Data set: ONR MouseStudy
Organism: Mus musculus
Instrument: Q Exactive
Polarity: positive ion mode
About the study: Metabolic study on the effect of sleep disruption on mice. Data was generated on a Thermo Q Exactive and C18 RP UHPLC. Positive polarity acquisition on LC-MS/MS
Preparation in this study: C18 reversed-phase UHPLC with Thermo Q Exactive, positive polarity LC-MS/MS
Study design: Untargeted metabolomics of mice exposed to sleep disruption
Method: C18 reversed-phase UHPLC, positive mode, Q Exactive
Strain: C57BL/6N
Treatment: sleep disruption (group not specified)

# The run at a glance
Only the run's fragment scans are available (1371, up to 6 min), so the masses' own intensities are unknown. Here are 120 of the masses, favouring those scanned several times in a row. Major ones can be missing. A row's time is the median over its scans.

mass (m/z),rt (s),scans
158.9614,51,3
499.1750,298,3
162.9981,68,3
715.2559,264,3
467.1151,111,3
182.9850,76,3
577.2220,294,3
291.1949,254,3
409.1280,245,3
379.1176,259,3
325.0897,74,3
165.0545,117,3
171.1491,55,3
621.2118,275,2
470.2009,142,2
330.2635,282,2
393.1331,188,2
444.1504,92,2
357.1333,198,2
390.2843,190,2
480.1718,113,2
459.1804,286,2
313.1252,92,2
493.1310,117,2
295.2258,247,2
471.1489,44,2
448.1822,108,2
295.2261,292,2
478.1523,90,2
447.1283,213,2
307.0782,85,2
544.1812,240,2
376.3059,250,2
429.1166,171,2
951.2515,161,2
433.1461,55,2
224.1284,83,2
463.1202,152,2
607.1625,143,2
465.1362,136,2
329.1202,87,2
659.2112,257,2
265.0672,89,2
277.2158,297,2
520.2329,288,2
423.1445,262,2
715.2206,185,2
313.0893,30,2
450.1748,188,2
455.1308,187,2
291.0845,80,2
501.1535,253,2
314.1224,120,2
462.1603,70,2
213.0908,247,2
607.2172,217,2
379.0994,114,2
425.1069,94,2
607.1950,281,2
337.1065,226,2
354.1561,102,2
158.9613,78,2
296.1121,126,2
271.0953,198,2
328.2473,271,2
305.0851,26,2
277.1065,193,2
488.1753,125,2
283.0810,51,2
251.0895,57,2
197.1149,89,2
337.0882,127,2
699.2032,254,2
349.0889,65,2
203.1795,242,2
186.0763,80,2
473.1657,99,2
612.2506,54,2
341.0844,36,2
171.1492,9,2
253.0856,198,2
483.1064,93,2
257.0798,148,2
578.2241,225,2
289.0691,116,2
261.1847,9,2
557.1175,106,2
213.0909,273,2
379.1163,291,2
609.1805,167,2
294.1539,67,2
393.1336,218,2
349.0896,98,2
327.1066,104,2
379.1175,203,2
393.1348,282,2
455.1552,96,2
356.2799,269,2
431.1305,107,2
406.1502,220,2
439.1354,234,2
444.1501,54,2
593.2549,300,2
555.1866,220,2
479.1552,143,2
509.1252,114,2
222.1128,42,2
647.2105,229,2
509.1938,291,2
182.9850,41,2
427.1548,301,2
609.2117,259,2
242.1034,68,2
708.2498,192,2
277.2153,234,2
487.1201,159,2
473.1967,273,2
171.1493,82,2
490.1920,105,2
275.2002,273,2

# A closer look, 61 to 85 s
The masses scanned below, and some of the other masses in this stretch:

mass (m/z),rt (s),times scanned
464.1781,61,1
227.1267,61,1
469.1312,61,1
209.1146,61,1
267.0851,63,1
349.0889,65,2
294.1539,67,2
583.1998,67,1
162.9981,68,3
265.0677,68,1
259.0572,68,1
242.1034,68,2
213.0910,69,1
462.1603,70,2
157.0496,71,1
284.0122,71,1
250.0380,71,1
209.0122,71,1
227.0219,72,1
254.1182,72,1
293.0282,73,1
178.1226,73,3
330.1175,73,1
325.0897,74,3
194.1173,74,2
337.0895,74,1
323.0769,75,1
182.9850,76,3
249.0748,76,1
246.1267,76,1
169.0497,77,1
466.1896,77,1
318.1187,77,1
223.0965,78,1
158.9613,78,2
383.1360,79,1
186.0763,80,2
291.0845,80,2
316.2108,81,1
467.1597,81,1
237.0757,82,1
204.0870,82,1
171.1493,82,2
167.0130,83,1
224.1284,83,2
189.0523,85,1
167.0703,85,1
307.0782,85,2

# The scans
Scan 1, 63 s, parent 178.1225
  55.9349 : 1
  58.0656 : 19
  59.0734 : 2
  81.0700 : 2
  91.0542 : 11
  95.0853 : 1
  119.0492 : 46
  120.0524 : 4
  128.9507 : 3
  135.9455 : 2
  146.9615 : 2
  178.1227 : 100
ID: Ion formula C11H16NO+; adduct and structure open.
Fragment ions:
  m/z 58.0656 C3H8N+
  m/z 81.0700 C6H9+ (C5H7NO lost)
  m/z 91.0542 C7H7+ (C4H9NO lost)
  m/z 119.0492 C8H7O+ (C3H9N lost)
  m/z 178.1227 C11H16NO+ precursor
Ranked candidates for C11H16NO [M]+:
  0.18 (3-formylphenyl)methyl-trimethylazanium, C[N+](C)(C)Cc1cccc(C=O)c1
  0.18 (2-formylphenyl)methyl-trimethylazanium, C[N+](C)(C)Cc1ccccc1C=O
  0.16 trimethyl(phenacyl)azanium, C[N+](C)(C)CC(=O)c1ccccc1
  0.04 (4-formylphenyl)methyl-trimethylazanium, C[N+](C)(C)Cc1ccc(C=O)cc1
  0.44 something else

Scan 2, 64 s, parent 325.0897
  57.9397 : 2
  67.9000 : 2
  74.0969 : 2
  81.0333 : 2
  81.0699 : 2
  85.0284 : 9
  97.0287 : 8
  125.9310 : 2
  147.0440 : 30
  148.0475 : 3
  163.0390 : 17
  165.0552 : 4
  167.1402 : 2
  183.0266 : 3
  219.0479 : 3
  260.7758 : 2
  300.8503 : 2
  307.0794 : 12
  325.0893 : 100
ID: Ion formula probably C13H18NaO8+. A better scan would help confirm this.
Fragment ions:
  m/z 81.0333 C5H5O+
  m/z 81.0699 C6H9+
  m/z 85.0284 C4H5O2+
  m/z 97.0287 C5H5O2+
  m/z 163.0390 C9H7O3+
  m/z 165.0552 C9H9O3+
  m/z 183.0266 C6H8NaO5+
  m/z 219.0479 C6H12NaO7+
  m/z 307.0794 C13H16NaO7+ (H2O lost)
  m/z 325.0893 C13H18NaO8+ precursor

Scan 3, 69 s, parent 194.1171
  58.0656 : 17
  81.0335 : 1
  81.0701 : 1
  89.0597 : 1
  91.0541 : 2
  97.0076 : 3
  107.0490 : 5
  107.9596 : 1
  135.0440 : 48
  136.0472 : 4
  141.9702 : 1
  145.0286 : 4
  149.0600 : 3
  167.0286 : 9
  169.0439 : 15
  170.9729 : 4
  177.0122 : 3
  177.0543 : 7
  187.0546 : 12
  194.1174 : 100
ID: Likely formula C11H15NO2 ([M+H]+, ion C11H16NO2+).
Fragment ions:
  m/z 58.0656 C3H8N+
  m/z 91.0541 C7H7+
  m/z 107.0490 C7H7O+ (C4H9NO lost)
  m/z 135.0440 C8H7O2+ (C3H9N lost)
  m/z 149.0600 C9H9O2+ (C2H7N lost)
  m/z 194.1174 C11H16NO2+ precursor

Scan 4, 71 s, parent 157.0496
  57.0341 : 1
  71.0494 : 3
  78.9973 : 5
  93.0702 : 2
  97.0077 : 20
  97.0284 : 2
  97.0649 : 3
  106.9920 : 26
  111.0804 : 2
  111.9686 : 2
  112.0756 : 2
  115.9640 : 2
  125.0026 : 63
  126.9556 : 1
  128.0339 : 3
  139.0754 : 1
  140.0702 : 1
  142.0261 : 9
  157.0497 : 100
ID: Ion formula probably C7H9O4+. The call may need more than this one scan. Some main peaks are unassigned, so the spectrum may be mixed.

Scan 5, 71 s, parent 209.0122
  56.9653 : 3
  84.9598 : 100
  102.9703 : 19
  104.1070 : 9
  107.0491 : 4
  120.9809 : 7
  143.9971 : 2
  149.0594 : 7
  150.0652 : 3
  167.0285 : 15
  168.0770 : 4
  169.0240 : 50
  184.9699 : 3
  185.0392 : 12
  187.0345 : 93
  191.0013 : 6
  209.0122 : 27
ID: No annotation.

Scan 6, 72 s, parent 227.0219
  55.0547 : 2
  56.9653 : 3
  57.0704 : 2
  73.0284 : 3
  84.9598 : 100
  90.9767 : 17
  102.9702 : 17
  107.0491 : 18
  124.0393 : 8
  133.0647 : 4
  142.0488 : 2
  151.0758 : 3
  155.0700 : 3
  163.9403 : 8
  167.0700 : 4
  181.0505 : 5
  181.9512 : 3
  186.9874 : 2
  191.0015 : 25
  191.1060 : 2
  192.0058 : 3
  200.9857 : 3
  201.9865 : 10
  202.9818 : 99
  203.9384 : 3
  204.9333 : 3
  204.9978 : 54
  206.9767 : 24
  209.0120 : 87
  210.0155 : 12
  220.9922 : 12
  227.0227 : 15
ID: Neutral losses: H2O to 209.0120, 2 H2O to 191.0015.

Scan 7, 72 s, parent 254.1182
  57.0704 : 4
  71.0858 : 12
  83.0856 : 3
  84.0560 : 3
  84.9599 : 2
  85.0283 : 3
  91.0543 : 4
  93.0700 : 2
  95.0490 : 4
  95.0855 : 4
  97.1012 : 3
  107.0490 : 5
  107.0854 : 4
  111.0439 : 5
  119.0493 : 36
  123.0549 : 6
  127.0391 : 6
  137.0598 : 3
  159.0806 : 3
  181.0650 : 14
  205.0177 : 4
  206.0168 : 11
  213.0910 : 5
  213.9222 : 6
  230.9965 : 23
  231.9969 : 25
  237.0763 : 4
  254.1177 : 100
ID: Ion formula probably C16H16NO2+. Another ion of the same compound would help confirm this.

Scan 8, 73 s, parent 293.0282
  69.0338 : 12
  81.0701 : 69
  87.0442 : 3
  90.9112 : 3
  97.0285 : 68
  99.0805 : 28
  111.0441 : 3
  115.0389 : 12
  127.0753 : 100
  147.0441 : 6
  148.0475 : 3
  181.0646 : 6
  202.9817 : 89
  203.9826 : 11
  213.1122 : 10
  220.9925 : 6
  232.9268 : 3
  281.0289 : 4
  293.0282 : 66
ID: Fragments with one fitting formula: 115.0389 C5H7O3+, 81.0701 C6H9+.

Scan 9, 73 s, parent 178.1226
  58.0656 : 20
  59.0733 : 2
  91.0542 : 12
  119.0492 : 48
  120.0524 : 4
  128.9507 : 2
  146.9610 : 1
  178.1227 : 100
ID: Ion formula C11H16NO+; adduct and structure open.
Fragment ions:
  m/z 58.0656 C3H8N+
  m/z 91.0542 C7H7+ (C4H9NO lost)
  m/z 119.0492 C8H7O+ (C3H9N lost)
  m/z 178.1227 C11H16NO+ precursor
Ranked candidates for C11H16NO [M]+:
  0.34 (3-formylphenyl)methyl-trimethylazanium, C[N+](C)(C)Cc1cccc(C=O)c1
  0.27 (2-formylphenyl)methyl-trimethylazanium, C[N+](C)(C)Cc1ccccc1C=O
  0.16 trimethyl(phenacyl)azanium, C[N+](C)(C)CC(=O)c1ccccc1
  0.04 (4-formylphenyl)methyl-trimethylazanium, C[N+](C)(C)Cc1ccc(C=O)cc1
  0.19 something else

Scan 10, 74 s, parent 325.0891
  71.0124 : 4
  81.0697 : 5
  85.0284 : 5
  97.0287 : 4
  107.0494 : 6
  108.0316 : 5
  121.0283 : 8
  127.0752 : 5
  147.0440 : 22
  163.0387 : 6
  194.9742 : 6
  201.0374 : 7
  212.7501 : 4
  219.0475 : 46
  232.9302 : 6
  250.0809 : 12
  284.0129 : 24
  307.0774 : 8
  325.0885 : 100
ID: Ion formula probably C13H18NaO8+.
Fragment ions:
  m/z 71.0124 C3H3O2+
  m/z 81.0697 C6H9+
  m/z 85.0284 C4H5O2+
  m/z 97.0287 C5H5O2+
  m/z 107.0494 C7H7O+
  m/z 121.0283 C7H5O2+
  m/z 127.0752 C7H11O2+
  m/z 163.0387 C9H7O3+
  m/z 201.0374 C6H10NaO6+
  m/z 219.0475 C6H12NaO7+
  m/z 250.0809 C11H15NaO5+•
  m/z 307.0774 C13H16NaO7+ (H2O lost)
  m/z 325.0885 C13H18NaO8+ precursor
Ranked candidates for C13H18O8 [M+Na]+:
  0.13 OCC1OC(O)(OC(O)c2ccccc2)C(O)C(O)C1O
  0.87 something else

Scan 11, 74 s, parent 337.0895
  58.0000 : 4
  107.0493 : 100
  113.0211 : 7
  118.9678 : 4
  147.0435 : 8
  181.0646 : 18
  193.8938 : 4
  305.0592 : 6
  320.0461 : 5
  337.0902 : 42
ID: Ion formula probably C14H18NaO8+.
Fragment ions:
  m/z 107.0493 C7H7O+
  m/z 113.0211 C3H6NaO3+
  m/z 181.0646 C13H9O+
  m/z 337.0902 C14H18NaO8+ precursor

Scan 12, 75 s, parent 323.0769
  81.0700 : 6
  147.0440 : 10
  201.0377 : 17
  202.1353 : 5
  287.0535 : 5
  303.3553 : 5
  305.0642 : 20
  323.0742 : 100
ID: Ion formula probably C15H15O8+.
Fragment ions:
  m/z 81.0700 C6H9+
  m/z 287.0535 C15H11O6+ (2 H2O lost)
  m/z 305.0642 C15H13O7+ (H2O lost)
  m/z 323.0742 C15H15O8+ precursor
Ranked candidates for C15H14O8 [M+H]+:
  0.12 Penialidin E, COc1c(O)cc2c(=O)c3c(oc2c1C(=O)O)CC(C)(O)OC3
  0.88 something else

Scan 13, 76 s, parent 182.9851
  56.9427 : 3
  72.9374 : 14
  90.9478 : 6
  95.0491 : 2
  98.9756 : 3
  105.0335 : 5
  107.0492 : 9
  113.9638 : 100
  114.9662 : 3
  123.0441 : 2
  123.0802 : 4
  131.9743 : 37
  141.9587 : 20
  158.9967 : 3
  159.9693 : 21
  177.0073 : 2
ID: Reads as inorganic or metal-containing ion.

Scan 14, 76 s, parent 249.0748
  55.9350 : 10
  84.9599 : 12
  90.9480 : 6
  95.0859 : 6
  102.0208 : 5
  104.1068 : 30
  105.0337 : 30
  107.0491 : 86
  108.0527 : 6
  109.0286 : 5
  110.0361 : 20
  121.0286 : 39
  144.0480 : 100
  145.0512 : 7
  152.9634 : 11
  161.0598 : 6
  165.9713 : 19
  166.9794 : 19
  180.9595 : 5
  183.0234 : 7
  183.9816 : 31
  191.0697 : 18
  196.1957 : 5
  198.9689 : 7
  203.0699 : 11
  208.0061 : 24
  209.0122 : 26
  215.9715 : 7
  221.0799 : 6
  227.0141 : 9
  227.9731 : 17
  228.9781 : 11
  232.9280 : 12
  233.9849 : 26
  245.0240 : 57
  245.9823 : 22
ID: Ion formula probably C11H14NaO5+. Another ion of the same compound would help confirm this. Some main peaks are unassigned, so the spectrum may be mixed.

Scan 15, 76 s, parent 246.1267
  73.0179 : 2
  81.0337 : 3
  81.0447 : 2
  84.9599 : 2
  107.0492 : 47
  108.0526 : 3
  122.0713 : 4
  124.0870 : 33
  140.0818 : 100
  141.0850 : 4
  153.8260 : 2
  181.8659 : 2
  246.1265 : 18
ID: Tentative formulas, best first: C10H20N3O2S+, score 0.61. If right, neutral C10H19N3O2S, [M+H]+. Assuming C10H20N3O2S+: fragment formulas: 140.0818 C6H10N3O+, 124.0870 C6H10N3+, 122.0713 C6H8N3+, 107.0492 C7H7O+.

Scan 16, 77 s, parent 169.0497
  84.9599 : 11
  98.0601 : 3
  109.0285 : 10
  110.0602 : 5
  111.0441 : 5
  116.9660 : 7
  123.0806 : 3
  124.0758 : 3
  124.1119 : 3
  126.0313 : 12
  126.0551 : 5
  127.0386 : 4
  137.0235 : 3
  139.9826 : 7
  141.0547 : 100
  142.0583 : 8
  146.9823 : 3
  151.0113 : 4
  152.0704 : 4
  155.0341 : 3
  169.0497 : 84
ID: Likely formula C8H8O4 ([M+H]+, ion C8H9O4+).
Fragment ions:
  m/z 109.0285 C6H5O2+ (C2H4O2 lost)
  m/z 111.0441 C6H7O2+ (C2H2O2 lost)
  m/z 126.0313 C6H6O3+•
  m/z 141.0547 C7H9O3+ (CO lost)
  m/z 169.0497 C8H9O4+ precursor
Ranked candidates for C8H8O4 [M+H]+:
  0.22 2,6-Dimethoxyquinone, COC1=CC(=O)C=C(OC)C1=O
  0.07 (2-hydroxy-4-methoxyphenyl) formate, COc1ccc(OC=O)c(O)c1
  0.07 (3-hydroxy-4-methoxyphenyl) formate, COc1ccc(OC=O)cc1O
  0.64 something else

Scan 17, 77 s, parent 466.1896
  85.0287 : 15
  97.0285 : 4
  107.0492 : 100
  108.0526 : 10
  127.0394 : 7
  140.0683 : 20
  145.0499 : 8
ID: Likely formula C19H28O12 ([M+NH4]+, ion C19H32NO12+).
Fragment ions:
  m/z 85.0287 C4H5O2+
  m/z 107.0492 C7H7O+
  m/z 127.0394 C6H7O3+
  m/z 145.0499 C6H9O4+

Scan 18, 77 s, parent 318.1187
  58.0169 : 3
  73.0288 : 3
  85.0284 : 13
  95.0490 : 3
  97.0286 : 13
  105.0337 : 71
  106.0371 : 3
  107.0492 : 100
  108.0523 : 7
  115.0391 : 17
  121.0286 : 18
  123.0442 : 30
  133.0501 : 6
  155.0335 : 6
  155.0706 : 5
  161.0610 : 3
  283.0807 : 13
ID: Ion formula probably C13H20NO8+. Another ion of the same compound would help confirm this.
Fragment ions:
  m/z 85.0284 C4H5O2+
  m/z 97.0286 C5H5O2+
  m/z 105.0337 C7H5O+
  m/z 107.0492 C7H7O+
  m/z 115.0391 C5H7O3+
  m/z 121.0286 C7H5O2+
  m/z 123.0442 C7H7O2+
  m/z 133.0501 C5H9O4+
  m/z 155.0335 C7H7O4+
  m/z 155.0706 C8H11O3+
  m/z 283.0807 C13H15O7+ (H2O + NH3 lost)

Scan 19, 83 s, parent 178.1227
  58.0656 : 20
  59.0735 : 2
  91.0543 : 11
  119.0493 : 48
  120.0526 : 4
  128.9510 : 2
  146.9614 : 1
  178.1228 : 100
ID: Ion formula C11H16NO+; adduct and structure open. Class: Benzene and substituted derivatives.
Fragment ions:
  m/z 58.0656 C3H8N+
  m/z 91.0543 C7H7+ (C4H9NO lost)
  m/z 119.0493 C8H7O+ (C3H9N lost)
  m/z 178.1228 C11H16NO+ precursor
Ranked candidates for C11H16NO [M]+:
  0.34 (3-formylphenyl)methyl-trimethylazanium, C[N+](C)(C)Cc1cccc(C=O)c1
  0.27 (2-formylphenyl)methyl-trimethylazanium, C[N+](C)(C)Cc1ccccc1C=O
  0.16 trimethyl(phenacyl)azanium, C[N+](C)(C)CC(=O)c1ccccc1
  0.04 (4-formylphenyl)methyl-trimethylazanium, C[N+](C)(C)Cc1ccc(C=O)cc1
  0.19 something else

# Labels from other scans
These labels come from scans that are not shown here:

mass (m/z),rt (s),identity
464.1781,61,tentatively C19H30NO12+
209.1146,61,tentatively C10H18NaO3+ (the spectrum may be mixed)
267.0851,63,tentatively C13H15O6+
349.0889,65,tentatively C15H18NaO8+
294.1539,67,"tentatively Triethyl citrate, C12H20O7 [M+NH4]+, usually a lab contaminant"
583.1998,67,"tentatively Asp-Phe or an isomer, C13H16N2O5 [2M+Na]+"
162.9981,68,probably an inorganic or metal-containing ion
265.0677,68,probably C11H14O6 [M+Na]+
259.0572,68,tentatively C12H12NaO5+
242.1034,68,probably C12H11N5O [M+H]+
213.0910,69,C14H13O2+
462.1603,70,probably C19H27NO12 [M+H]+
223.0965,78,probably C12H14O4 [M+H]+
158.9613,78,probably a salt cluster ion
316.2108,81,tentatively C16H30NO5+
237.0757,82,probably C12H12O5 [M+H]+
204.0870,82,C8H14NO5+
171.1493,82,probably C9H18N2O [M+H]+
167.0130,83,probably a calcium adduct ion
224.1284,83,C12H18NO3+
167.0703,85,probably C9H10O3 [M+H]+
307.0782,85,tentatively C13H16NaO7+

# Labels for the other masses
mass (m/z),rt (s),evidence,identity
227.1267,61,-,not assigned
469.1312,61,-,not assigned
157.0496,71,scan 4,tentatively C7H9O4+ (the spectrum may be mixed)
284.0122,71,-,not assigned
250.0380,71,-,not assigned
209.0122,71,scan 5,not assigned
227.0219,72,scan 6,not assigned
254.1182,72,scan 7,tentatively C16H16NO2+
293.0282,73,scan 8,not assigned
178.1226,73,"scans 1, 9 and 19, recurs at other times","C11H16NO+ (perhaps background, or a peak's tail)"
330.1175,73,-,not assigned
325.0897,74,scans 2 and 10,tentatively C13H18NaO8+
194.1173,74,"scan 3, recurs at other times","probably C11H15NO2 [M+H]+ (perhaps background, or a peak's tail)"
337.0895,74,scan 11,tentatively C14H18NaO8+
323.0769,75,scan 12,tentatively C15H15O8+
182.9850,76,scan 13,probably an inorganic or metal-containing ion
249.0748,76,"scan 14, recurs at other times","tentatively C11H14NaO5+ (the spectrum may be mixed) (perhaps background, or a peak's tail)"
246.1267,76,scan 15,not assigned
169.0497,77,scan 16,probably C8H8O4 [M+H]+
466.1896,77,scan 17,probably C19H28O12 [M+NH4]+
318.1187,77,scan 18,tentatively C13H20NO8+
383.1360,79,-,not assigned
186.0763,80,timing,probably [M+NH4]+ of the molecule that gives 169.0497 (C8H8O4)
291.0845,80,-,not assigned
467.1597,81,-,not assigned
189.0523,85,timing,probably [M+Na]+ of the molecule that gives 167.0703 (C9H10O3)

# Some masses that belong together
- At 77 s, 2 masses probably come from one molecule, C8H8O4: 169.0497 [M+H]+ and 186.0763 [M+NH4]+.
- At 85 s, 2 masses probably come from one molecule, C9H10O3: 167.0703 [M+H]+ and 189.0523 [M+Na]+.